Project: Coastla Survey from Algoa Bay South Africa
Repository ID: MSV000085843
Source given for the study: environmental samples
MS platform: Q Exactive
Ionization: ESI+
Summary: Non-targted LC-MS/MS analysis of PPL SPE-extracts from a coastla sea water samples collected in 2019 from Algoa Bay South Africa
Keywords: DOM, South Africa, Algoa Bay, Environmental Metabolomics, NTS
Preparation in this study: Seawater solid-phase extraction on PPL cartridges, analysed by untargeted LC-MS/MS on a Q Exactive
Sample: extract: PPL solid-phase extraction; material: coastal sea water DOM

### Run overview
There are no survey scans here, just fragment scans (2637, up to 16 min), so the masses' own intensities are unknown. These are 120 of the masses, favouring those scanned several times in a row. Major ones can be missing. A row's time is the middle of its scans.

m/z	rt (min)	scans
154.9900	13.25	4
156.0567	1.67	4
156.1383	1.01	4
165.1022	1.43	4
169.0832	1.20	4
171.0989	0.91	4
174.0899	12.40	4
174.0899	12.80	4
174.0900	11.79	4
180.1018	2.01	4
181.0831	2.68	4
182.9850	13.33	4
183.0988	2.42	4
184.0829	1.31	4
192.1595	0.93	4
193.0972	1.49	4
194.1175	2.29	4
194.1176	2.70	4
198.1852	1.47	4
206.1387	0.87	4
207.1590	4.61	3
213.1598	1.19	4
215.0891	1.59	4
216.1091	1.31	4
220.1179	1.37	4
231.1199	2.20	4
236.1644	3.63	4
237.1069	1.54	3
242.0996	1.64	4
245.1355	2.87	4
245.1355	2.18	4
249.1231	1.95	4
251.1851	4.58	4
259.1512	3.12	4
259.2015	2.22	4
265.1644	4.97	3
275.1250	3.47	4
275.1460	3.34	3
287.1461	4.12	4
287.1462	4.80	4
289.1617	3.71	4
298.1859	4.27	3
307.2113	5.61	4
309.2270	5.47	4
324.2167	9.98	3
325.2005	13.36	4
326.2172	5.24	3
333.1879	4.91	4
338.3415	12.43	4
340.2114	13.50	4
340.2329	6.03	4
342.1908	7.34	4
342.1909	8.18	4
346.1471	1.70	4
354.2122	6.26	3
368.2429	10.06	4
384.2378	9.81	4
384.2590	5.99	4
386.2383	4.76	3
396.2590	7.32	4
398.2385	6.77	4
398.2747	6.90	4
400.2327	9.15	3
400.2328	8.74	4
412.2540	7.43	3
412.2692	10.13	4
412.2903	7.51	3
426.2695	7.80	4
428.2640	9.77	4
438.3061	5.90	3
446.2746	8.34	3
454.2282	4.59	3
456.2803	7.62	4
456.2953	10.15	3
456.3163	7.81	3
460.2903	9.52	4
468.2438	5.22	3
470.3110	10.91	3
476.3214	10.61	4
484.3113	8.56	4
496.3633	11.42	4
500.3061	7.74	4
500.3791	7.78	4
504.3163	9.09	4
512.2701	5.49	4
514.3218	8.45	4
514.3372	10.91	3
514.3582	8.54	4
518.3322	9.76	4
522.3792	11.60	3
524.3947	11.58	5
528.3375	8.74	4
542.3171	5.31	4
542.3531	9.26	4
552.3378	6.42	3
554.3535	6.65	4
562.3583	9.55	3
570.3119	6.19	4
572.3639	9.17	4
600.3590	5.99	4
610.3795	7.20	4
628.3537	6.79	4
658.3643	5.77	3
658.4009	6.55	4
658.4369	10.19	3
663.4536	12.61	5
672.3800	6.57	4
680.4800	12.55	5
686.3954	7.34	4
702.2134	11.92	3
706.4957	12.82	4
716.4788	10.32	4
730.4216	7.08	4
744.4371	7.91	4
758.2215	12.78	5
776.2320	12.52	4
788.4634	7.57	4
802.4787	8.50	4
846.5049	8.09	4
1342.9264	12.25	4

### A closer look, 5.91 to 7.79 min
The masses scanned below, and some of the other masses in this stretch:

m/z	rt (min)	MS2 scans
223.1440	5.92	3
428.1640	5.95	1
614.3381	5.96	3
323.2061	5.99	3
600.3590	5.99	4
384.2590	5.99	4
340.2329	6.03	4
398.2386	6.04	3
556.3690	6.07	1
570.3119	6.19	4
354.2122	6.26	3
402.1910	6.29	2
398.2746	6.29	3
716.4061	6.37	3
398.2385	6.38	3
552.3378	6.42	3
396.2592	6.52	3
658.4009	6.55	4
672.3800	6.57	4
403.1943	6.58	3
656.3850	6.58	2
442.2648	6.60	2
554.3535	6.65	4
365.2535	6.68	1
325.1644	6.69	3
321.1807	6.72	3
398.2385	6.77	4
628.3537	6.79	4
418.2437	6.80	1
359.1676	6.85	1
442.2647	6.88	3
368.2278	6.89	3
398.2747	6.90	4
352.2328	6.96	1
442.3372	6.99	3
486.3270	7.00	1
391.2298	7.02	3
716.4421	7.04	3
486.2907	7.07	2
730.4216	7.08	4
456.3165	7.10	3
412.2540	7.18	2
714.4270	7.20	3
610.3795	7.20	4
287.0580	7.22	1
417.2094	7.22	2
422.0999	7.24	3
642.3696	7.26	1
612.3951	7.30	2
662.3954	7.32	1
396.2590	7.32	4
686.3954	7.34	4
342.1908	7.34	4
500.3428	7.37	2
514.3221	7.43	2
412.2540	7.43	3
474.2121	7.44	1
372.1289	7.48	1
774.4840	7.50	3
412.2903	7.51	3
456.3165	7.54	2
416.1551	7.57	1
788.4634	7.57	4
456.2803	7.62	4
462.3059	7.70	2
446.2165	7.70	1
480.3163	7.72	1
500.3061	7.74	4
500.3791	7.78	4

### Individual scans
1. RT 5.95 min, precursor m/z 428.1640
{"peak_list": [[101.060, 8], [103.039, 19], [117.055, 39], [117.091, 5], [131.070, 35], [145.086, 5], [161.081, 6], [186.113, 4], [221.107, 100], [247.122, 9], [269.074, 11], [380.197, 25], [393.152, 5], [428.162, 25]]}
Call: Low-mass fragments fit 161.081 C7H13O4+, 131.070 C6H11O3+, 117.055 C5H9O3+, 103.039 C4H7O3+, 101.060 C5H9O2+. Tentative formulas, best first: C22H26N3O4S+, score 0.42. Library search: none.

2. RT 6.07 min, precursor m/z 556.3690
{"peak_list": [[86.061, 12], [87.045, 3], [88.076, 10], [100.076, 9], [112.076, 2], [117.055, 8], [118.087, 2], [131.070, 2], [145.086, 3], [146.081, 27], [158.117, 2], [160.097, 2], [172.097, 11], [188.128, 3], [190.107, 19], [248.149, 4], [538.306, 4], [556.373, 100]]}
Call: Ion formula probably C27H50N5O7+. The call may need more than this one scan.
Assigned peaks:
- 86.061 = C4H8NO+
- 87.045 = C4H7O2+
- 88.076 = C4H10NO+
- 100.076 = C5H10NO+
- 112.076 = C6H10NO+
- 117.055 = C5H9O3+
- 118.087 = C5H12NO2+
- 131.070 = C6H11O3+
- 145.086 = C7H13O3+
- 146.081 = C6H12NO3+
- 158.117 = C8H16NO2+
- 160.097 = C7H14NO3+
- 172.097 = C8H14NO3+
- 188.128 = C9H18NO3+
- 190.107 = C8H16NO4+
- 248.149 = C11H22NO5+
- 556.373 = precursor

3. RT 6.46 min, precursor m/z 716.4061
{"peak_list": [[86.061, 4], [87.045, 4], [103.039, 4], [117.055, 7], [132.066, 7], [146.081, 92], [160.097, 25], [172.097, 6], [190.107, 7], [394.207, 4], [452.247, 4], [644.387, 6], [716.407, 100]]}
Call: Tentative formulas, best first: C32H62NO16+, score 0.74; C43H59NO6P+, score 0.23. Assuming C32H62NO16+: peaks explained: 644.387 C29H58NO14+, 394.207 C17H32NO9+, 190.107 C8H16NO4+, 172.097 C8H14NO3+, 160.097 C7H14NO3+, 146.081 C6H12NO3+, 132.066 C5H10NO3+, 117.055 C5H9O3+, 103.039 C4H7O3+, 87.045 C4H7O2+, 86.061 C4H8NO+. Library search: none.

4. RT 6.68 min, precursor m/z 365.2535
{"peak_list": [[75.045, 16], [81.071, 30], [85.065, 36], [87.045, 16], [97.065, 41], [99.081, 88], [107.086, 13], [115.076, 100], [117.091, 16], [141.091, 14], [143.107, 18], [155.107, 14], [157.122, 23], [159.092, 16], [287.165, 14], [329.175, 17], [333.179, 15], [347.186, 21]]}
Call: Tentative formulas, best first: C18H37O7+, score 0.51. Top candidate: [M+H]+ of C18H36O7. Assuming C18H37O7+: fragments: 157.122 C9H17O2+, 155.107 C9H15O2+, 143.107 C8H15O2+, 141.091 C8H13O2+, 117.091 C6H13O2+, 115.076 C6H11O2+, 107.086 C8H11+, 99.081 C6H11O+, 97.065 C6H9O+, 87.045 C4H7O2+, 85.065 C5H9O+, 81.071 C6H9+, 75.045 C3H7O2+. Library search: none.

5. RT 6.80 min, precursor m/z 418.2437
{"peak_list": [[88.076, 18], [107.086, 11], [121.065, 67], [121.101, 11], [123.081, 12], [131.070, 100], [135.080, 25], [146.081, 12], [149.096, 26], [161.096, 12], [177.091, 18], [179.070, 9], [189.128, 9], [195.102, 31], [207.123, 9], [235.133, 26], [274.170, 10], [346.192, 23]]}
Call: Tentative formulas, best first: C20H36NO8+, score 0.66. Assuming C20H36NO8+: peaks explained: 207.123 C9H19O5+, 195.102 C11H15O3+, 189.128 C13H17O+, 179.070 C10H11O3+, 177.091 C11H13O2+, 161.096 C11H13O+, 149.096 C10H13O+, 135.080 C9H11O+, 131.070 C6H11O3+, 123.081 C8H11O+, 121.101 C9H13+, 121.065 C8H9O+, 107.086 C8H11+. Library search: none.

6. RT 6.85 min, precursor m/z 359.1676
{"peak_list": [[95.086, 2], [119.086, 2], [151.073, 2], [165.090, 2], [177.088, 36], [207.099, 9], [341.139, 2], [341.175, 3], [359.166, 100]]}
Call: Tentative formulas, best first: C15H28NaO8+, score 0.21. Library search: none.

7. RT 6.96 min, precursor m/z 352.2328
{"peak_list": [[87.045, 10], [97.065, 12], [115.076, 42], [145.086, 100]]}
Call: Ion C16H34NO7+, likely [M+NH4]+ of C16H30O7; structure open.
Assigned peaks:
- 87.045 = C4H7O2+
- 97.065 = C6H9O+
- 115.076 = C6H11O2+
- 145.086 = C7H13O3+

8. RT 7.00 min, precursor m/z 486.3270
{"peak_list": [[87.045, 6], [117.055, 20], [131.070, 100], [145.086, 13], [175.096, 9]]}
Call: Ion C22H48NO10+, likely [M+NH4]+ of C22H44O10; structure open.
Ranked candidates for C22H44O10 [M+NH4]+:
- COCCOCCOCCOCCOCCOCCOCCOCCC(=O)OC(C)(C)C 18%
- CCCCOCCOCCOCCOCCOCCOCCOCCOCCC(=O)OC 9%
- CCOC(=O)CCOCCOCCOCCOCCOCCOCCOCCOC(C)C 8%
- something else 65%
Assigned peaks:
- 87.045 = C4H7O2+
- 117.055 = C5H9O3+
- 131.070 = C6H11O3+
- 145.086 = C7H13O3+
- 175.096 = C8H15O4+

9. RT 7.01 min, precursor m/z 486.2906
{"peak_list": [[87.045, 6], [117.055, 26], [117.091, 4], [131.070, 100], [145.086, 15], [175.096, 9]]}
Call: Ion C21H44NO11+, likely [M+NH4]+ of C21H40O11; structure open.
Ranked candidates for C21H40O11 [M+NH4]+:
- CCOC(=O)CCOCCOCCOCCOCCOCCOCCOCCC(=O)OC 5%
- COC(=O)COCCOCCOCCOCCOCCOCCOCC(=O)OC(C)(C)C 5%
- something else 90%
Assigned peaks:
- 87.045 = C4H7O2+
- 117.055 = C5H9O3+
- 117.091 = C6H13O2+
- 131.070 = C6H11O3+
- 145.086 = C7H13O3+
- 175.096 = C8H15O4+

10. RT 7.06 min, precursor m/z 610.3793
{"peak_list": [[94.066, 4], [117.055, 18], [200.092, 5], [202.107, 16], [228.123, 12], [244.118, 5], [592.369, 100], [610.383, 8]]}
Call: Level 4: C29H55NO12 | [M+H]+.
Assigned peaks:
- 94.066 = C6H8N+
- 117.055 = C5H9O3+
- 200.092 = C9H14NO4+
- 202.107 = C9H16NO4+
- 228.123 = C11H18NO4+
- 244.118 = C11H18NO5+
- 592.369 = C29H54NO11+
- 610.383 = precursor

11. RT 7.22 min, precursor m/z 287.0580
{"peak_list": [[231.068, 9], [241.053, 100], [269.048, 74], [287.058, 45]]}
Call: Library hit: Oxazepam; C15H11ClN2O2; [M+H]+; O=C1Nc2ccc(Cl)cc2C(c2ccccc2)=NC1O.
Assigned peaks:
- 231.068 = C13H12ClN2+
- 241.053 = C14H10ClN2+
- 269.048 = C15H10ClN2O+
- 287.058 = precursor

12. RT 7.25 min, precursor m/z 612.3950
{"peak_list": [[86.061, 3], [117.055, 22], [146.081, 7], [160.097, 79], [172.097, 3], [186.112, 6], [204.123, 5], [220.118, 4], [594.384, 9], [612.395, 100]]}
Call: Formula only (level 4): C29H57NO12, [M+H]+.
Assigned peaks:
- 86.061 = C4H8NO+
- 117.055 = C5H9O3+
- 146.081 = C6H12NO3+
- 160.097 = C7H14NO3+
- 172.097 = C8H14NO3+
- 186.112 = C9H16NO3+
- 204.123 = C9H18NO4+
- 220.118 = C9H18NO5+
- 594.384 = C29H56NO11+
- 612.395 = precursor

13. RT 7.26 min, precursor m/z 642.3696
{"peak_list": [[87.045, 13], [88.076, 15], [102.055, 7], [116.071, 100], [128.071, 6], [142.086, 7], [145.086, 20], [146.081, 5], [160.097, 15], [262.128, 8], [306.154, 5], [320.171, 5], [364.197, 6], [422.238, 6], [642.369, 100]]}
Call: Formula only (level 4): ion C29H56NO14+; adduct uncertain.
Assigned peaks:
- 87.045 = C4H7O2+
- 88.076 = C4H10NO+
- 102.055 = C4H8NO2+
- 116.071 = C5H10NO2+
- 128.071 = C6H10NO2+
- 142.086 = C7H12NO2+
- 145.086 = C7H13O3+
- 146.081 = C6H12NO3+
- 160.097 = C7H14NO3+
- 262.128 = C11H20NO6+
- 306.154 = C13H24NO7+
- 320.171 = C14H26NO7+
- 364.197 = C16H30NO8+
- 422.238 = C19H36NO9+
- 642.369 = precursor

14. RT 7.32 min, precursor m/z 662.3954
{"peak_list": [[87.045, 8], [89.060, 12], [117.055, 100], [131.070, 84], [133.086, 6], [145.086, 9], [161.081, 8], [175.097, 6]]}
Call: Ion C29H60NO15+, likely [M+NH4]+ of C29H56O15; structure open. Class: Carboxylic acids and derivatives.
Ranked candidates for C29H56O15 [M+NH4]+:
- CCOC(=O)CCOCCOCCOCCOCCOCCOCCOCCOCCOCCOCCOCCC(=O)OC 8%
- COC(=O)COCCOCCOCCOCCOCCOCCOCCOCCOCCOCCOCC(=O)OC(C)(C)C 7%
- something else 85%
Assigned peaks:
- 87.045 = C4H7O2+
- 89.060 = C4H9O2+
- 117.055 = C5H9O3+
- 131.070 = C6H11O3+
- 133.086 = C6H13O3+
- 145.086 = C7H13O3+
- 161.081 = C7H13O4+
- 175.097 = C8H15O4+

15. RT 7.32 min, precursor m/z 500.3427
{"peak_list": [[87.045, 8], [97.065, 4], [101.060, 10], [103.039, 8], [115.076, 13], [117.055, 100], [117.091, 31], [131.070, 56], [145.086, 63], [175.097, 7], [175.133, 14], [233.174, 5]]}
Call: Ion C23H50NO10+, likely [M+NH4]+ of C23H46O10; structure open.
Assigned peaks:
- 87.045 = C4H7O2+
- 97.065 = C6H9O+
- 101.060 = C5H9O2+
- 103.039 = C4H7O3+
- 115.076 = C6H11O2+
- 117.055 = C5H9O3+
- 117.091 = C6H13O2+
- 131.070 = C6H11O3+
- 145.086 = C7H13O3+
- 175.097 = C8H15O4+
- 175.133 = C9H19O3+
- 233.174 = C12H25O4+

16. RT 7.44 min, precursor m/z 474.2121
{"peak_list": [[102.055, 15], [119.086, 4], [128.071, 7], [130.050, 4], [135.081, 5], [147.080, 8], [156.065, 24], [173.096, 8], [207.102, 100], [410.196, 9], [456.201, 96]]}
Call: Ion formula probably C25H32NO8+.
Assigned peaks:
- 102.055 = C4H8NO2+
- 119.086 = C9H11+
- 128.071 = C6H10NO2+
- 130.050 = C5H8NO3+
- 135.081 = C9H11O+
- 147.080 = C10H11O+
- 156.065 = C7H10NO3+
- 173.096 = C12H13O+
- 207.102 = C12H15O3+
- 410.196 = C24H28NO5+
- 456.201 = C25H30NO7+

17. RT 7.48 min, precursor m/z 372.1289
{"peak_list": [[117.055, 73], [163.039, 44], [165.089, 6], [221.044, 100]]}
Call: Ion C16H22NO9+, likely [M+NH4]+ of C16H18O9; structure open.
Assigned peaks:
- 117.055 = C5H9O3+
- 163.039 = C9H7O3+
- 221.044 = C11H9O5+

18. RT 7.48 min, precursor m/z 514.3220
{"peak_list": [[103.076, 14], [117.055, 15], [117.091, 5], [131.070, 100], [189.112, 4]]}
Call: Ion C23H48NO11+, likely [M+NH4]+ of C23H44O11; structure open.
Assigned peaks:
- 103.076 = C5H11O2+
- 117.055 = C5H9O3+
- 117.091 = C6H13O2+
- 131.070 = C6H11O3+
- 189.112 = C9H17O4+

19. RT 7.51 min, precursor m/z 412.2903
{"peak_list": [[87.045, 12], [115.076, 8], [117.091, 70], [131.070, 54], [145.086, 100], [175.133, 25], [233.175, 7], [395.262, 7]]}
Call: Ion C19H42NO8+, likely [M+NH4]+ of C19H38O8; structure open.
Assigned peaks:
- 87.045 = C4H7O2+
- 115.076 = C6H11O2+
- 117.091 = C6H13O2+
- 131.070 = C6H11O3+
- 145.086 = C7H13O3+
- 175.133 = C9H19O3+
- 233.175 = C12H25O4+

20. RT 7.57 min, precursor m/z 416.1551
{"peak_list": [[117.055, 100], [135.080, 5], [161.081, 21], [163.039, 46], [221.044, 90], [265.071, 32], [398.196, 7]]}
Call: Ion C18H26NO10+, likely [M+NH4]+ of C18H22O10; structure open.
Assigned peaks:
- 117.055 = C5H9O3+
- 135.080 = C9H11O+
- 161.081 = C7H13O4+
- 163.039 = C9H7O3+
- 221.044 = C11H9O5+
- 265.071 = C13H13O6+

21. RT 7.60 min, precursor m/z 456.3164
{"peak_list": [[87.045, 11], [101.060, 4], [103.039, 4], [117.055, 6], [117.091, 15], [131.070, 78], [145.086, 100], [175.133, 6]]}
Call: Ion C21H46NO9+, likely [M+NH4]+ of C21H42O9; structure open.
Assigned peaks:
- 87.045 = C4H7O2+
- 101.060 = C5H9O2+
- 103.039 = C4H7O3+
- 117.055 = C5H9O3+
- 117.091 = C6H13O2+
- 131.070 = C6H11O3+
- 145.086 = C7H13O3+
- 175.133 = C9H19O3+

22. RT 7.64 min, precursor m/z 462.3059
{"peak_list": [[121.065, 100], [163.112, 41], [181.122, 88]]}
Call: Ion formula probably C23H44NO8+. Another ion of the same compound would help confirm this.
Assigned peaks:
- 121.065 = C8H9O+
- 163.112 = C11H15O+
- 181.122 = C11H17O2+

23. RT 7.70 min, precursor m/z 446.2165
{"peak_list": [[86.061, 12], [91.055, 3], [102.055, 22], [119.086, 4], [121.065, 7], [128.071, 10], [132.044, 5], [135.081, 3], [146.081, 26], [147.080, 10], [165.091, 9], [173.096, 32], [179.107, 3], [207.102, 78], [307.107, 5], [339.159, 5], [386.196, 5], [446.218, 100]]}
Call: Composition C24H32NO7+; not identified further. Class: Benzene and substituted derivatives.
Assigned peaks:
- 86.061 = C4H8NO+
- 91.055 = C7H7+
- 102.055 = C4H8NO2+
- 119.086 = C9H11+
- 121.065 = C8H9O+
- 128.071 = C6H10NO2+
- 132.044 = C8H6NO+
- 135.081 = C9H11O+
- 146.081 = C6H12NO3+
- 147.080 = C10H11O+
- 165.091 = C10H13O2+
- 173.096 = C12H13O+
- 179.107 = C11H15O2+
- 207.102 = C12H15O3+
- 339.159 = C21H23O4+
- 386.196 = C22H28NO5+
- 446.218 = precursor

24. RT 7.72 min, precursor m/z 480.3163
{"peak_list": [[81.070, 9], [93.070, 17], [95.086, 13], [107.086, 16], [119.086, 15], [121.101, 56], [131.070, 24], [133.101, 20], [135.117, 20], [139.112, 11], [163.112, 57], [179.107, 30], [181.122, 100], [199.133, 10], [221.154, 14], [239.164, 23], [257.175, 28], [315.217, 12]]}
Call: Ion C23H46NO9+, likely [M+NH4]+ of C23H42O9; structure open.
Assigned peaks:
- 81.070 = C6H9+
- 93.070 = C7H9+
- 95.086 = C7H11+
- 107.086 = C8H11+
- 119.086 = C9H11+
- 121.101 = C9H13+
- 131.070 = C6H11O3+
- 133.101 = C10H13+
- 135.117 = C10H15+
- 139.112 = C9H15O+
- 163.112 = C11H15O+
- 179.107 = C11H15O2+
- 181.122 = C11H17O2+
- 199.133 = C11H19O3+
- 221.154 = C14H21O2+
- 239.164 = C14H23O3+
- 257.175 = C14H25O4+
- 315.217 = C17H31O5+

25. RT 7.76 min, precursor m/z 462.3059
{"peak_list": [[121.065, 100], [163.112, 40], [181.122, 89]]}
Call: Ion formula probably C23H44NO8+. Another ion of the same compound would help confirm this.
Assigned peaks:
- 121.065 = C8H9O+
- 163.112 = C11H15O+
- 181.122 = C11H17O2+

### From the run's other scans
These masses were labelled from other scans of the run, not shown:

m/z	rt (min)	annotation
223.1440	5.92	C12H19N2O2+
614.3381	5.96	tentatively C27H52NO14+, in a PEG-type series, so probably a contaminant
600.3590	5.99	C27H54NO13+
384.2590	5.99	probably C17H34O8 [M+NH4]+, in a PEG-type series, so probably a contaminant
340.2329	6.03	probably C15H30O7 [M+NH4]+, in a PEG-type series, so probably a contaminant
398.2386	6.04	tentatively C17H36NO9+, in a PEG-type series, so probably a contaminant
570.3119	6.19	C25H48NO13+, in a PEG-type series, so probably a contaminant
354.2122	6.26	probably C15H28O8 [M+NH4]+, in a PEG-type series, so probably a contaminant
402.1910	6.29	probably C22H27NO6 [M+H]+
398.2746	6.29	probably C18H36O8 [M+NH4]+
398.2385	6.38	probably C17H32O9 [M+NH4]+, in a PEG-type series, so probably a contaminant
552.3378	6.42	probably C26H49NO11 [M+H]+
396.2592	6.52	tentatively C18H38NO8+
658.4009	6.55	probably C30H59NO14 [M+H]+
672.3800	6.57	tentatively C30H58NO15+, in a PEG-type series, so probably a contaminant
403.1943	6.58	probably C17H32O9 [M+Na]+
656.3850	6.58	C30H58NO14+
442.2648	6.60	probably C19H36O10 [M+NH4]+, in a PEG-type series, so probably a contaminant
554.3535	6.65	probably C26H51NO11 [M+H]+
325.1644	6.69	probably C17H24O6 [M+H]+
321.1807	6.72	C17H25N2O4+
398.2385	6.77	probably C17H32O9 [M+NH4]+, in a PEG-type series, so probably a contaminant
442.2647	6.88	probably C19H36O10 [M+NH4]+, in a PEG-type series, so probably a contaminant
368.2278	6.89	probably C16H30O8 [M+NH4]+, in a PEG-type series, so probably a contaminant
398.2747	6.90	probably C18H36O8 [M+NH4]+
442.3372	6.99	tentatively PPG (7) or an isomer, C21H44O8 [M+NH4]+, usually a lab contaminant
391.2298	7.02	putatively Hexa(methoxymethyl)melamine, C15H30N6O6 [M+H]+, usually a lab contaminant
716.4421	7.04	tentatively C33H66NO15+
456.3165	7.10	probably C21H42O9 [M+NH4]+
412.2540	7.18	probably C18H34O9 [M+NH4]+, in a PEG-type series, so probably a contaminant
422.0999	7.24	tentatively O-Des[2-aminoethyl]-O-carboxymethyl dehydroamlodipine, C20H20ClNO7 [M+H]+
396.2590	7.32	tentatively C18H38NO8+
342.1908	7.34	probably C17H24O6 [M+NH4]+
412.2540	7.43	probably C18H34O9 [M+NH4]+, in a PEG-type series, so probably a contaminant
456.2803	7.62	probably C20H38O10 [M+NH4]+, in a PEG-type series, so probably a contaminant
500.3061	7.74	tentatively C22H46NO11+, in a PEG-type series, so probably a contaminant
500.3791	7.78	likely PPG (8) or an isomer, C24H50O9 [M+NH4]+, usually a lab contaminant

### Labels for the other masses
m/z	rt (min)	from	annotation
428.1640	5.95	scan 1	unlabelled
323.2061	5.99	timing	probably [M+H]+ of the molecule that gives 340.2329 (C15H30O7), in a PEG-type series, so probably a contaminant
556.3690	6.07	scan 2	tentatively C27H50N5O7+
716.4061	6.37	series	probably a PEG-type polymer or detergent, in a series with steps of C2H4O
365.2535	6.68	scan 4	unlabelled
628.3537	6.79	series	probably a PEG-type polymer or detergent, in a series with steps of C2H4O
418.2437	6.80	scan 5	unlabelled
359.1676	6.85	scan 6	unlabelled
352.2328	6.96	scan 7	probably C16H30O7 [M+NH4]+
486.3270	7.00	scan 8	probably C22H44O10 [M+NH4]+
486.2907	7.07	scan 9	probably C21H40O11 [M+NH4]+, in a PEG-type series, so probably a contaminant
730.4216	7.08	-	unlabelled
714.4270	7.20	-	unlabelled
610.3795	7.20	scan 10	probably C29H55NO12 [M+H]+
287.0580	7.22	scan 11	putatively Oxazepam, C15H11ClN2O2 [M+H]+
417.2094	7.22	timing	probably [M+Na]+ of the molecule that gives 412.2540 (C18H34O9), in a PEG-type series, so probably a contaminant
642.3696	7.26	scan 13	C29H56NO14+
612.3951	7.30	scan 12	probably C29H57NO12 [M+H]+
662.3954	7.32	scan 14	probably C29H56O15 [M+NH4]+
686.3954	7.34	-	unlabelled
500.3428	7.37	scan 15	probably C23H46O10 [M+NH4]+
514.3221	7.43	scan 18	probably C23H44O11 [M+NH4]+
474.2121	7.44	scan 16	tentatively C25H32NO8+
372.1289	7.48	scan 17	probably C16H18O9 [M+NH4]+
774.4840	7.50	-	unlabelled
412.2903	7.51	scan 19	probably C19H38O8 [M+NH4]+
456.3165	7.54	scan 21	probably C21H42O9 [M+NH4]+
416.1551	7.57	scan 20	probably C18H22O10 [M+NH4]+
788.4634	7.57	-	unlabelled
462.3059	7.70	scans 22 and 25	tentatively C23H44NO8+
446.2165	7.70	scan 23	C24H32NO7+
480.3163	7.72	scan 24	probably C23H42O9 [M+NH4]+

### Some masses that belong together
- At 6.03 min, 2 masses probably come from one molecule, C15H30O7, in a PEG-type series, so probably a contaminant: 340.2329 [M+NH4]+ and 323.2061 [M+H]+.
- At 7.18 min, 2 masses probably come from one molecule, C18H34O9, in a PEG-type series, so probably a contaminant: 412.2540 [M+NH4]+ and 417.2094 [M+Na]+.